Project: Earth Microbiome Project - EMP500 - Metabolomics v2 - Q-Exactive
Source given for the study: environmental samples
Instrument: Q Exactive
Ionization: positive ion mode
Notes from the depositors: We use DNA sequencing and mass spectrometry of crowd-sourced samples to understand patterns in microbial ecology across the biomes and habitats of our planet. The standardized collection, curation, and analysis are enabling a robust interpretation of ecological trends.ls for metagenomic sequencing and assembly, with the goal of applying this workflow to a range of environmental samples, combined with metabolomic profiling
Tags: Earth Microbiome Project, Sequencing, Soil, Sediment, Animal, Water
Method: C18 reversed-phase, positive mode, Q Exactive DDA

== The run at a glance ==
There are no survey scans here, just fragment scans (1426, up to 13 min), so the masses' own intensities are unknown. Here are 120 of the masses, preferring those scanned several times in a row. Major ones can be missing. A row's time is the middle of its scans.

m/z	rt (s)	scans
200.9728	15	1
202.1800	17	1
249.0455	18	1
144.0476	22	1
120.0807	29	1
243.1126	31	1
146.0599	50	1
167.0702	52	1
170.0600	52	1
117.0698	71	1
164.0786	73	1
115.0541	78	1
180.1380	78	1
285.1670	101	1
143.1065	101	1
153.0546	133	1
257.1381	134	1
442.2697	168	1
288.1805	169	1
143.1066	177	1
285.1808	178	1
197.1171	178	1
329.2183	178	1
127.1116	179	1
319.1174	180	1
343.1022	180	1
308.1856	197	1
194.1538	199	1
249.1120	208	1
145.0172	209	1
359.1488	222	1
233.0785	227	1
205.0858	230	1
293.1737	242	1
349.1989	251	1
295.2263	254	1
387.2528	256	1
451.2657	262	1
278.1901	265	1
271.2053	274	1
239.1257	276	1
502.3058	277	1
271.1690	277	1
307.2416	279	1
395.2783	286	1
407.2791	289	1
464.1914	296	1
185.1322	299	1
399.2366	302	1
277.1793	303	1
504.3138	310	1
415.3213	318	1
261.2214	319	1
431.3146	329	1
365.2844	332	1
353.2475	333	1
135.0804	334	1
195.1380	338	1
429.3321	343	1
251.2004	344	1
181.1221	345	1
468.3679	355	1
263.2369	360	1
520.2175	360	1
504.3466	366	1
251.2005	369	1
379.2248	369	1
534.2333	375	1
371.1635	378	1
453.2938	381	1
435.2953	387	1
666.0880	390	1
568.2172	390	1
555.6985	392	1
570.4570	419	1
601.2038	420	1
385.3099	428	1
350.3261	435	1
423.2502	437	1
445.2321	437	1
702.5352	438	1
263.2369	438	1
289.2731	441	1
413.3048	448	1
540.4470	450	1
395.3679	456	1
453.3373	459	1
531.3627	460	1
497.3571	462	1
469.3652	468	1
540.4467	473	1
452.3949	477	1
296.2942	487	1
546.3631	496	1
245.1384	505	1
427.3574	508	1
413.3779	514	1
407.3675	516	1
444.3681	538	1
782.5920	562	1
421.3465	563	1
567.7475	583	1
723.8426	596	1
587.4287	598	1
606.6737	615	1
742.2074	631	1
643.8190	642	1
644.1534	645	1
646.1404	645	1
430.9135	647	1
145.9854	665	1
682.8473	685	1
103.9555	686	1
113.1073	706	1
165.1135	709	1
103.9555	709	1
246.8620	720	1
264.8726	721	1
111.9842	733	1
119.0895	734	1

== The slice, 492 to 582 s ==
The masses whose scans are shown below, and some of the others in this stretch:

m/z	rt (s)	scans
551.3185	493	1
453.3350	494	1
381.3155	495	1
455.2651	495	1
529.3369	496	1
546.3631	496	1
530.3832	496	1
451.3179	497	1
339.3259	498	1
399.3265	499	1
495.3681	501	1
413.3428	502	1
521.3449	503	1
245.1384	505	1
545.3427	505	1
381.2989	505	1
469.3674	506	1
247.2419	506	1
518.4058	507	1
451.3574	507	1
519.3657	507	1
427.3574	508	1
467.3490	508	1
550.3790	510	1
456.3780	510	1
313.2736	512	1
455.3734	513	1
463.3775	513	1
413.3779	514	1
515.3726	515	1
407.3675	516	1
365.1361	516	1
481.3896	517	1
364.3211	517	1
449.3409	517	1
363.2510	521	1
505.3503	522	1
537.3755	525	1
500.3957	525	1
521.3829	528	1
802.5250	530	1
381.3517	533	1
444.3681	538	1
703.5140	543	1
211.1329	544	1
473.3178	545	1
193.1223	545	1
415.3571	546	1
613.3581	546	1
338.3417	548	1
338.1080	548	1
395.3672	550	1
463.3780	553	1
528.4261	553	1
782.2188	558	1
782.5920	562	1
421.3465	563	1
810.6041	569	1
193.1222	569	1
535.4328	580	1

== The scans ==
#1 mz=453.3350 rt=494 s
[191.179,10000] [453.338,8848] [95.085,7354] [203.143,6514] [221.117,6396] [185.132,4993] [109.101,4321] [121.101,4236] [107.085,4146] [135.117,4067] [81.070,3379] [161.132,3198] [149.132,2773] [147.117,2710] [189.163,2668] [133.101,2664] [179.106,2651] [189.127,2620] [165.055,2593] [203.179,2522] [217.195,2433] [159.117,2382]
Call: Level 3: related to the [M+H-H2O]+ ion of Trametenolic acid, CC(C)=CCCC(C(=O)O)C1CCC2(C)C3=C(CCC12C)C1(C)CCC(O)C(C)(C)C1CC3, with +O -H2 (+13.9793 Da). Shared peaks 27, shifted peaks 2. Ion formula C30H45O3+. Treat the relationship as a lead only.
Annotated peaks:
  81.070 C6H9+
  95.085 C7H11+
  107.085 C8H11+
  109.101 C8H13+
  121.101 C9H13+
  133.101 C10H13+
  135.117 C10H15+
  147.117 C11H15+
  149.132 C11H17+
  159.117 C12H15+
  161.132 C12H17+
  185.132 C14H17+
  189.127 C13H17O+
  189.163 C14H21+
  191.179 C14H23+
  203.143 C14H19O+
  203.179 C15H23+
  453.338 C30H45O3+ (precursor)

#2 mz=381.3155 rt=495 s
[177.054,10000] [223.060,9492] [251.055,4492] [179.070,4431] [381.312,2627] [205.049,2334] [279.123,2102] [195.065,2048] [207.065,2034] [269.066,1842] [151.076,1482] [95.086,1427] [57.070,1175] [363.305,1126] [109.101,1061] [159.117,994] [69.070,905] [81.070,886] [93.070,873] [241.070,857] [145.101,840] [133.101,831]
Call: Ion formula C27H41O+; adduct and structure open. A better scan would help confirm this. Some main peaks are unassigned, so the spectrum may be mixed.

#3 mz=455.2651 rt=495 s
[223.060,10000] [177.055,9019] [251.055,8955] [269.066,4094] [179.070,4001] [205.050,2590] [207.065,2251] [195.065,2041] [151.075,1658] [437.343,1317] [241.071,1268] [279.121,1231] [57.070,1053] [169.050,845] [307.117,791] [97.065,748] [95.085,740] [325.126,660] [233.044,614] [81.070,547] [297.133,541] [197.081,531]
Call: Ion formula probably C24H39O8+.
Annotated peaks:
  57.070 C4H9+
  81.070 C6H9+
  95.085 C7H11+
  97.065 C6H9O+
  151.075 C9H11O2+
  169.050 C8H9O4+
  177.055 C10H9O3+
  179.070 C10H11O3+
  195.065 C10H11O4+
  197.081 C10H13O4+
  205.050 C11H9O4+
  207.065 C11H11O4+
  223.060 C11H11O5+
  233.044 C12H9O5+
  241.071 C11H13O6+
  269.066 C12H13O7+
  297.133 C15H21O6+

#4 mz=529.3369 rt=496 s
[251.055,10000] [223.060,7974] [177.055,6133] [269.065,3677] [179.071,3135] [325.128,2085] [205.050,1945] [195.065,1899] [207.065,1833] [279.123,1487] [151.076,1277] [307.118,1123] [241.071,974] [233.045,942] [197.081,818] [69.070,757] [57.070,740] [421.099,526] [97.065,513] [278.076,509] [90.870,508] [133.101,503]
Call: Ion formula probably C28H49O9+. This ion alone may not settle the call.
Annotated peaks:
  57.070 C4H9+
  69.070 C5H9+
  97.065 C6H9O+
  133.101 C10H13+
  151.076 C9H11O2+
  177.055 C10H9O3+
  179.071 C10H11O3+
  195.065 C10H11O4+
  197.081 C10H13O4+
  205.050 C11H9O4+
  207.065 C11H11O4+
  223.060 C11H11O5+
  233.045 C12H9O5+
  241.071 C11H13O6+
  251.055 C12H11O6+
  269.065 C12H13O7+
  279.123 C15H19O5+

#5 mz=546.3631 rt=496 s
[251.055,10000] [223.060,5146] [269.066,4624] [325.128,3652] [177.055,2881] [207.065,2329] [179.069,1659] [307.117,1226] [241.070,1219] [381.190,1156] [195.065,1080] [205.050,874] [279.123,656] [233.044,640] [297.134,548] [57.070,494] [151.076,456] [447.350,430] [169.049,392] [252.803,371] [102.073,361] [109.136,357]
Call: C28H52NO9+; most likely C28H48O9 as [M+NH4]+. No structure assigned.
Annotated peaks:
  57.070 C4H9+
  151.076 C9H11O2+
  177.055 C10H9O3+
  179.069 C10H11O3+
  195.065 C10H11O4+
  205.050 C11H9O4+
  207.065 C11H11O4+
  223.060 C11H11O5+
  233.044 C12H9O5+
  241.070 C11H13O6+
  251.055 C12H11O6+
  269.066 C12H13O7+
  279.123 C15H19O5+
  297.134 C15H21O6+

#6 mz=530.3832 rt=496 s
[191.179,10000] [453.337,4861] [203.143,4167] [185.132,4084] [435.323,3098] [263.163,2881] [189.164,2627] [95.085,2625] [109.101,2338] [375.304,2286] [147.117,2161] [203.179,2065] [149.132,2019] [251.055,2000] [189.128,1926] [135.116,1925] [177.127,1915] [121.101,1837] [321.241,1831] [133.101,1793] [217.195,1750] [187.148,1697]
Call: C32H52NO5+; most likely C32H48O5 as [M+NH4]+. No structure assigned.
Annotated peaks:
  95.085 C7H11+
  109.101 C8H13+
  121.101 C9H13+
  133.101 C10H13+
  135.116 C10H15+
  147.117 C11H15+
  149.132 C11H17+
  177.127 C12H17O+
  185.132 C14H17+
  187.148 C14H19+
  189.128 C13H17O+
  189.164 C14H21+
  191.179 C14H23+
  203.143 C14H19O+
  203.179 C15H23+
  217.195 C16H25+
  263.163 C16H23O3+
  453.337 C30H45O3+ (C2H7NO2 lost)

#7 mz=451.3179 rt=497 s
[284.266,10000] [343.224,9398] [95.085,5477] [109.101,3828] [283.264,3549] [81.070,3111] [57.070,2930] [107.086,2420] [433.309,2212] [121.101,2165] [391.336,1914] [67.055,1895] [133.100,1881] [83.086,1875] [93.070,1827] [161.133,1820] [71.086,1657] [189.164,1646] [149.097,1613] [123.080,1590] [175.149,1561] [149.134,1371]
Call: C28H44NaO3+; most likely C28H44O3 as [M+Na]+. No structure assigned. This ion alone may not settle the call.
Annotated peaks:
  57.070 C4H9+
  67.055 C5H7+
  71.086 C5H11+
  81.070 C6H9+
  83.086 C6H11+
  93.070 C7H9+
  95.085 C7H11+
  107.086 C8H11+
  109.101 C8H13+
  121.101 C9H13+
  123.080 C8H11O+
  133.100 C10H13+
  149.097 C10H13O+
  161.133 C12H17+
  175.149 C13H19+
  189.164 C14H21+
  283.264 C18H35O2+
  343.224 C20H32NaO3+

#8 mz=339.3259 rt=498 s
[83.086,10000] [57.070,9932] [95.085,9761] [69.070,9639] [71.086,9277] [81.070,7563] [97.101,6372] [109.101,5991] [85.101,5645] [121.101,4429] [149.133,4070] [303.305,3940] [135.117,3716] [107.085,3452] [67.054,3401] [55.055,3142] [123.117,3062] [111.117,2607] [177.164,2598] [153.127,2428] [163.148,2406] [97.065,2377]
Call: C22H43O2+; most likely C22H44O3 as [M+H-H2O]+. No structure assigned. Likely class: Fatty Acyls.
Annotated peaks:
  55.055 C4H7+
  57.070 C4H9+
  67.054 C5H7+
  69.070 C5H9+
  71.086 C5H11+
  81.070 C6H9+
  83.086 C6H11+
  85.101 C6H13+
  95.085 C7H11+
  97.065 C6H9O+
  97.101 C7H13+
  107.085 C8H11+
  109.101 C8H13+
  111.117 C8H15+
  121.101 C9H13+
  123.117 C9H15+
  135.117 C10H15+
  149.133 C11H17+
  153.127 C10H17O+
  163.148 C12H19+
  177.164 C13H21+
  303.305 C22H39+ (2 H2O lost)

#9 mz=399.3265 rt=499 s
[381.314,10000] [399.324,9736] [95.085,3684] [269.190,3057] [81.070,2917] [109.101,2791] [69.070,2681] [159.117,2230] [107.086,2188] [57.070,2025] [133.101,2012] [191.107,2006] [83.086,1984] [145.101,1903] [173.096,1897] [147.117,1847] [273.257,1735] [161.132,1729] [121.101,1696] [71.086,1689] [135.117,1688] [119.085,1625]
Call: Ion formula C27H43O2+; adduct and structure open. Likely class: Steroids and steroid derivatives.
Annotated peaks:
  57.070 C4H9+
  69.070 C5H9+
  71.086 C5H11+
  81.070 C6H9+
  83.086 C6H11+
  95.085 C7H11+
  107.086 C8H11+
  109.101 C8H13+
  119.085 C9H11+
  121.101 C9H13+
  133.101 C10H13+
  135.117 C10H15+
  145.101 C11H13+
  147.117 C11H15+
  159.117 C12H15+
  161.132 C12H17+
  173.096 C12H13O+
  191.107 C12H15O2+
  269.190 C19H25O+
  273.257 C20H33+
  381.314 C27H41O+ (H2O lost)
  399.324 C27H43O2+ (precursor)

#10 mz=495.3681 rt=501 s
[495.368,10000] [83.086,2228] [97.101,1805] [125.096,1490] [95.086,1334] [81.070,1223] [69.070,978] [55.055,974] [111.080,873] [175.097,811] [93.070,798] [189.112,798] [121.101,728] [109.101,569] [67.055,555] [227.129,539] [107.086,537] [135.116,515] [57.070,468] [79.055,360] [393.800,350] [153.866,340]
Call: Formula C29H50O6 ([M+H]+), rings plus double bonds: 5. No structure assigned.
Annotated peaks:
  55.055 C4H7+
  57.070 C4H9+
  67.055 C5H7+
  69.070 C5H9+
  79.055 C6H7+
  81.070 C6H9+
  83.086 C6H11+
  93.070 C7H9+
  95.086 C7H11+
  97.101 C7H13+
  107.086 C8H11+
  109.101 C8H13+
  111.080 C7H11O+
  121.101 C9H13+
  125.096 C8H13O+
  135.116 C10H15+
  175.097 C8H15O4+
  189.112 C9H17O4+
  227.129 C12H19O4+
  495.368 C29H51O6+ (precursor)

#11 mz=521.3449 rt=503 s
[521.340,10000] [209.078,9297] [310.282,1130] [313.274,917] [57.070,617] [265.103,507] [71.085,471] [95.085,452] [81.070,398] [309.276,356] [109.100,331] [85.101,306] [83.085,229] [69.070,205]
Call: Small ions: 71.085 C5H11+, 57.070 C4H9+. Formula: undetermined. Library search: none.

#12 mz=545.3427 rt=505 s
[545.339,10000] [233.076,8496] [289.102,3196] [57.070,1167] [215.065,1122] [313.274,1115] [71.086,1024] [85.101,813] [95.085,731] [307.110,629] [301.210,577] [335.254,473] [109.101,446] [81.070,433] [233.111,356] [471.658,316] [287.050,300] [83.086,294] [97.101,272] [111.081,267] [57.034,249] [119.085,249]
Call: Small ions: 109.101 C8H13+, 95.085 C7H11+, 85.101 C6H13+, 81.070 C6H9+, 71.086 C5H11+, 57.070 C4H9+. Formula: undetermined. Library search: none.

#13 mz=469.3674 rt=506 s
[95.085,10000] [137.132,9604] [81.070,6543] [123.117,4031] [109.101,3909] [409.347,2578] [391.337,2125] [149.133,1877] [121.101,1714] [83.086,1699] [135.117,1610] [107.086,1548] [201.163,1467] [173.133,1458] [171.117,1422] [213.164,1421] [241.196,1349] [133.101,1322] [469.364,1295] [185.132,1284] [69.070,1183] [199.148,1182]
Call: Ion formula C31H49O3+; adduct and structure open.
Annotated peaks:
  69.070 C5H9+
  81.070 C6H9+
  83.086 C6H11+
  95.085 C7H11+
  107.086 C8H11+
  109.101 C8H13+
  121.101 C9H13+
  123.117 C9H15+
  133.101 C10H13+
  135.117 C10H15+
  137.132 C10H17+
  149.133 C11H17+
  171.117 C13H15+
  173.133 C13H17+
  185.132 C14H17+
  199.148 C15H19+
  201.163 C15H21+
  213.164 C16H21+
  241.196 C18H25+
  391.337 C29H43+ (C2H6O3 lost)
  409.347 C29H45O+ (C2H4O2 lost)
  469.364 C31H49O3+ (precursor)

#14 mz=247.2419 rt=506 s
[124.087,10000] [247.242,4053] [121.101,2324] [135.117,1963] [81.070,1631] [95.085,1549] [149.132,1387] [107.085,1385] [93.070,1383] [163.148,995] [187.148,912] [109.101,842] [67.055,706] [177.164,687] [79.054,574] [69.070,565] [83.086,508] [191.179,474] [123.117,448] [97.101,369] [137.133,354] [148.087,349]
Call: Ion formula C18H31+; adduct and structure open.
Chance of each structure:
  octadeca-7,9,12-trien-6-ol, CCCCCC=CCC=CC=CC(O)CCCCC as [M+H-H2O]+: 16%
  octadeca-9,12,15-trien-8-ol, CCC=CCC=CCC=CC(O)CCCCCCC as [M+H-H2O]+: 8%
  octadeca-3,6,9,12-tetraene, CCC=CCC=CCC=CCC=CCCCCC as [M+H]+: 6%
  other: 70%
Annotated peaks:
  67.055 C5H7+
  69.070 C5H9+
  79.054 C6H7+
  81.070 C6H9+
  83.086 C6H11+
  93.070 C7H9+
  95.085 C7H11+
  107.085 C8H11+
  109.101 C8H13+
  121.101 C9H13+
  123.117 C9H15+
  135.117 C10H15+
  149.132 C11H17+ (C7H14 lost)
  163.148 C12H19+ (C6H12 lost)
  177.164 C13H21+ (C5H10 lost)
  191.179 C14H23+ (C4H8 lost)
  247.242 C18H31+ (precursor)

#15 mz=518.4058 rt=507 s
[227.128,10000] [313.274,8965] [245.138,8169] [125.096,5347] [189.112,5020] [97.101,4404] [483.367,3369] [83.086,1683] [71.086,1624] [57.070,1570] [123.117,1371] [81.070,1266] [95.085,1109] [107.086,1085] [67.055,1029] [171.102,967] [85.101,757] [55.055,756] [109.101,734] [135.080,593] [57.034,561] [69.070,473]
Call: Ion formula probably C28H56NO7+.
Annotated peaks:
  55.055 C4H7+
  57.034 C3H5O+
  57.070 C4H9+
  67.055 C5H7+
  69.070 C5H9+
  71.086 C5H11+
  81.070 C6H9+
  83.086 C6H11+
  85.101 C6H13+
  95.085 C7H11+
  97.101 C7H13+
  107.086 C8H11+
  109.101 C8H13+
  123.117 C9H15+
  125.096 C8H13O+
  135.080 C9H11O+
  171.102 C9H15O3+
  189.112 C9H17O4+
  227.128 C12H19O4+
  245.138 C12H21O5+
  313.274 C19H37O3+
  483.367 C28H51O6+ (H2O + NH3 lost)

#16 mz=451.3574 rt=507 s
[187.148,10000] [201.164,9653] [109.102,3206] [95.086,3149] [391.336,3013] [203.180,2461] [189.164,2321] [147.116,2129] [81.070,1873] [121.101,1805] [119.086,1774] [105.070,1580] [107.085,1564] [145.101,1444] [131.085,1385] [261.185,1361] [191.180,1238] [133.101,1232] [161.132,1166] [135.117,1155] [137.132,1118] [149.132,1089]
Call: Ion formula C31H47O2+; adduct and structure open. Likely class: Prenol lipids.
Annotated peaks:
  81.070 C6H9+
  95.086 C7H11+
  105.070 C8H9+
  107.085 C8H11+
  109.102 C8H13+
  119.086 C9H11+
  121.101 C9H13+
  131.085 C10H11+
  133.101 C10H13+
  135.117 C10H15+
  137.132 C10H17+
  145.101 C11H13+
  147.116 C11H15+
  149.132 C11H17+
  161.132 C12H17+
  187.148 C14H19+
  189.164 C14H21+
  191.180 C14H23+
  201.164 C15H21+
  203.180 C15H23+
  261.185 C17H25O2+
  391.336 C29H43+ (C2H4O2 lost)

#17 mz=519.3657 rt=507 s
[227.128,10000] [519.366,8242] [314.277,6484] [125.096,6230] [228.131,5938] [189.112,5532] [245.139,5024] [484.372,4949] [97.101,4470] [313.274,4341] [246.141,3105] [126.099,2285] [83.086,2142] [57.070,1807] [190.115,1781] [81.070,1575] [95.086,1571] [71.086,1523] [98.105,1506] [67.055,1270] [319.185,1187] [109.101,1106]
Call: Small ions: 125.096 C8H13O+, 109.101 C8H13+, 97.101 C7H13+, 95.086 C7H11+, 83.086 C6H11+, 81.070 C6H9+, 71.086 C5H11+, 67.055 C5H7+, 57.070 C4H9+. Formula: undetermined. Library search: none.

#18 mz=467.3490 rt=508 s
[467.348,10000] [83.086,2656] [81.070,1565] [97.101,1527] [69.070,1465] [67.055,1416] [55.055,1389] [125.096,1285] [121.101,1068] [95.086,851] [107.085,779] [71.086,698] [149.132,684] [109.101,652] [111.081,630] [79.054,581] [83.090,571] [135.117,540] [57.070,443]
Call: C29H48NaO3+; most likely C29H48O3 as [M+Na]+. No structure assigned. This ion alone may not settle the call.
Annotated peaks:
  55.055 C4H7+
  57.070 C4H9+
  67.055 C5H7+
  69.070 C5H9+
  71.086 C5H11+
  79.054 C6H7+
  81.070 C6H9+
  83.086 C6H11+
  95.086 C7H11+
  97.101 C7H13+
  107.085 C8H11+
  109.101 C8H13+
  111.081 C7H11O+
  121.101 C9H13+
  125.096 C8H13O+
  135.117 C10H15+
  149.132 C11H17+
  467.348 C29H48NaO3+ (precursor)

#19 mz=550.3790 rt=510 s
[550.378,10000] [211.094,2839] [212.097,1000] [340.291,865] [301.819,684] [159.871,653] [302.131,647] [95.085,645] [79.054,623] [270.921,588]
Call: Ion formula probably C30H54NaO7+. What was isolated is the M+1 isotope of that ion.

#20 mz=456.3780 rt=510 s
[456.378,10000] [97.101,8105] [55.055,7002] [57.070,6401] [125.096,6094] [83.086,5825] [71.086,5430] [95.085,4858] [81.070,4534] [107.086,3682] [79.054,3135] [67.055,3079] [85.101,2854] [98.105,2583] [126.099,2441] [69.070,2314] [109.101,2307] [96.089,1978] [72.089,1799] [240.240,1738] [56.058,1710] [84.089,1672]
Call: Ion formula probably C27H51O5+. What was isolated is the M+1 isotope of that ion.

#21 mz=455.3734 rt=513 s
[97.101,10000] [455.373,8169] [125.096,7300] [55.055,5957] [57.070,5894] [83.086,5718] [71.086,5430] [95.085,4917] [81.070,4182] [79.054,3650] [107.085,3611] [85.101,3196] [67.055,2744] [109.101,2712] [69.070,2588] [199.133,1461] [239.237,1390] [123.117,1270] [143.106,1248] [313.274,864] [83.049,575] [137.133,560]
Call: Ion formula probably C27H51O5+. Likely class: Glycerolipids.
Annotated peaks:
  55.055 C4H7+
  57.070 C4H9+
  67.055 C5H7+
  69.070 C5H9+
  71.086 C5H11+
  79.054 C6H7+
  81.070 C6H9+
  83.049 C5H7O+
  83.086 C6H11+
  85.101 C6H13+
  95.085 C7H11+
  97.101 C7H13+
  107.085 C8H11+
  109.101 C8H13+
  123.117 C9H15+
  125.096 C8H13O+
  137.133 C10H17+
  143.106 C8H15O2+
  199.133 C11H19O3+
  239.237 C16H31O+
  313.274 C19H37O3+
  455.373 C27H51O5+ (precursor)

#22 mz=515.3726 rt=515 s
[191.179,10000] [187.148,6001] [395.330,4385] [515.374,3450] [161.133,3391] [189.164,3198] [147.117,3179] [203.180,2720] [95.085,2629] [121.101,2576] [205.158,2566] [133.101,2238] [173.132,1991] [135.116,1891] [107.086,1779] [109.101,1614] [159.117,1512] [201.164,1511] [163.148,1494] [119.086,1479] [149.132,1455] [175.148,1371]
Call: Ion formula C32H51O5+; adduct and structure open.
Annotated peaks:
  95.085 C7H11+
  107.086 C8H11+
  109.101 C8H13+
  119.086 C9H11+
  121.101 C9H13+
  133.101 C10H13+
  135.116 C10H15+
  147.117 C11H15+
  149.132 C11H17+
  159.117 C12H15+
  161.133 C12H17+
  163.148 C12H19+
  173.132 C13H17+
  175.148 C13H19+
  187.148 C14H19+
  189.164 C14H21+
  191.179 C14H23+
  201.164 C15H21+
  203.180 C15H23+
  205.158 C14H21O+
  395.330 C28H43O+
  515.374 C32H51O5+ (precursor)

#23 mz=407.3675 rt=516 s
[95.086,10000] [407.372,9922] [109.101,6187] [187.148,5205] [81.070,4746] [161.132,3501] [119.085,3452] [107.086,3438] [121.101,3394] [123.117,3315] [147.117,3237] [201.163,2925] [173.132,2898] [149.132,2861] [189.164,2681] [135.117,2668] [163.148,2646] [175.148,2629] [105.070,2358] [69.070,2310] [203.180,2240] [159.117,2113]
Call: Candidate ion formulas, none certain: C30H47+, score 0.89. If C30H47+: assigned ions: 203.180 C15H23+, 201.163 C15H21+, 189.164 C14H21+, 187.148 C14H19+, 175.148 C13H19+, 173.132 C13H17+, 163.148 C12H19+, 161.132 C12H17+, 159.117 C12H15+, 149.132 C11H17+, 147.117 C11H15+, 135.117 C10H15+, 123.117 C9H15+, 121.101 C9H13+, 119.085 C9H11+, 109.101 C8H13+, 107.086 C8H11+, 105.070 C8H9+, 95.086 C7H11+, 81.070 C6H9+, 69.070 C5H9+. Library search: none.

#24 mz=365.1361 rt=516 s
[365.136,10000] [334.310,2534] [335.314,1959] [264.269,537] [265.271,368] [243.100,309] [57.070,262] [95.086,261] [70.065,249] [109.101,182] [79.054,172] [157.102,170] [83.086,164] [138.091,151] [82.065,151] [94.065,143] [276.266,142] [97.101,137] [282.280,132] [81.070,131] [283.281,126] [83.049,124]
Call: Small ions: 138.091 C8H12NO+, 109.101 C8H13+, 97.101 C7H13+, 95.086 C7H11+, 94.065 C6H8N+, 83.086 C6H11+, 82.065 C5H8N+, 81.070 C6H9+, 79.054 C6H7+, 70.065 C4H8N+, 57.070 C4H9+. Formula: undetermined. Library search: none.

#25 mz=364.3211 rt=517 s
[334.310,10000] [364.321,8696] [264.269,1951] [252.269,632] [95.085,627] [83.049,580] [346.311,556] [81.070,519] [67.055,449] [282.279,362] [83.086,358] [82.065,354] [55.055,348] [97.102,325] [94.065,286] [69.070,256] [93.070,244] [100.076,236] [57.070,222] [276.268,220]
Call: Ion formula C23H42NO2+; adduct and structure open.
Annotated peaks:
  67.055 C5H7+
  81.070 C6H9+
  83.049 C5H7O+
  95.085 C7H11+
  252.269 C17H34N+
  264.269 C18H34N+
  334.310 C22H40NO+ (CH2O lost)
  346.311 C23H40NO+ (H2O lost)
  364.321 C23H42NO2+ (precursor)

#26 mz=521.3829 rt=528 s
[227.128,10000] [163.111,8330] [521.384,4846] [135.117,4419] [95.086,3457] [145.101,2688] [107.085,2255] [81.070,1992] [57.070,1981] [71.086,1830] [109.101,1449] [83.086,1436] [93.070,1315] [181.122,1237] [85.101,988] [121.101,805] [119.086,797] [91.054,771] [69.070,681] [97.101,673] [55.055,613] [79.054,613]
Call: Ion formula probably C31H53O6+.
Annotated peaks:
  55.055 C4H7+
  57.070 C4H9+
  69.070 C5H9+
  71.086 C5H11+
  79.054 C6H7+
  81.070 C6H9+
  83.086 C6H11+
  85.101 C6H13+
  91.054 C7H7+
  93.070 C7H9+
  95.086 C7H11+
  97.101 C7H13+
  107.085 C8H11+
  109.101 C8H13+
  119.086 C9H11+
  121.101 C9H13+
  135.117 C10H15+
  145.101 C11H13+
  163.111 C11H15O+
  181.122 C11H17O2+
  227.128 C12H19O4+
  521.384 C31H53O6+ (precursor)

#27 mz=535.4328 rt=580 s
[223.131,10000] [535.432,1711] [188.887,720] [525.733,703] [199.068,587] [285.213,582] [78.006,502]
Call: Ion formula probably C31H60NaO5+.
Annotated peaks:
  223.131 C11H20NaO3+
  535.432 C31H60NaO5+ (precursor)

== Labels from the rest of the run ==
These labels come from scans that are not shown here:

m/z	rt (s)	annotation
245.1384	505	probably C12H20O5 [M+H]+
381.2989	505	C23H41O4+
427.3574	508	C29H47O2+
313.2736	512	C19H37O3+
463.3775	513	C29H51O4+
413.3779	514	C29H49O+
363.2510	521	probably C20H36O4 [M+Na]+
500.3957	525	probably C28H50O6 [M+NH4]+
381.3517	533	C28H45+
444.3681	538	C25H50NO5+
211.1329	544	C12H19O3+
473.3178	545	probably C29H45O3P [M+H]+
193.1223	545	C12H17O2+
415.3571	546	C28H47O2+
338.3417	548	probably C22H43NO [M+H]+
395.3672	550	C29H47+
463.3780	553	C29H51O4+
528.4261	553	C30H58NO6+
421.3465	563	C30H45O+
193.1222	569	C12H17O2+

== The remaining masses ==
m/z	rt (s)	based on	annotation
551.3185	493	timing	probably [M+Na]+ of the molecule that gives 546.3631 (C28H48O9)
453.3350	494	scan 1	C30H45O3+
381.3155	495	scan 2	probably C27H41O+ (the spectrum may be mixed)
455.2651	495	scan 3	tentatively C24H39O8+
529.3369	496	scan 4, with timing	probably [M+H]+ of the molecule that gives 546.3631 (C28H48O9)
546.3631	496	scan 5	probably C28H48O9 [M+NH4]+
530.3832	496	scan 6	probably C32H48O5 [M+NH4]+
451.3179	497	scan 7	probably C28H44O3 [M+Na]+
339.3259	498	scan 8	probably C22H44O3 [M+H-H2O]+
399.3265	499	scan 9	C27H43O2+
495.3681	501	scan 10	probably C29H50O6 [M+H]+
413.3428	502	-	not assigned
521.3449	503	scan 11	not assigned
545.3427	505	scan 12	not assigned
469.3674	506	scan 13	C31H49O3+
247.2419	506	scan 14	C18H31+
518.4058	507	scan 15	tentatively C28H56NO7+
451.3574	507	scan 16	C31H47O2+
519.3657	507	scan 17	not assigned
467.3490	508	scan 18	probably C29H48O3 [M+Na]+
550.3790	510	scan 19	perhaps an isotope peak of C30H54NaO7+
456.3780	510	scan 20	perhaps an isotope peak of C27H51O5+
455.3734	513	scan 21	tentatively C27H51O5+
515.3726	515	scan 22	C32H51O5+
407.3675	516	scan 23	not assigned
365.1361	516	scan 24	not assigned
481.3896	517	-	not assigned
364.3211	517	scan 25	C23H42NO2+
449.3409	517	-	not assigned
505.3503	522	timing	probably [M+Na]+ of the molecule that gives 500.3957 (C28H50O6)
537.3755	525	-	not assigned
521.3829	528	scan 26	tentatively C31H53O6+
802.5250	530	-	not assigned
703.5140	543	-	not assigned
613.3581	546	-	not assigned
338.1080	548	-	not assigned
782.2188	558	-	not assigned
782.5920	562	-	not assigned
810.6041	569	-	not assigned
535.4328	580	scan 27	tentatively C31H60NaO5+

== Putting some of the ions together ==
- At 496 s, 3 masses probably come from one molecule, C28H48O9: 546.3631 [M+NH4]+, 529.3369 [M+H]+ and 551.3185 [M+Na]+.
- At 525 s, 2 masses probably come from one molecule, C28H50O6: 500.3957 [M+NH4]+ and 505.3503 [M+Na]+.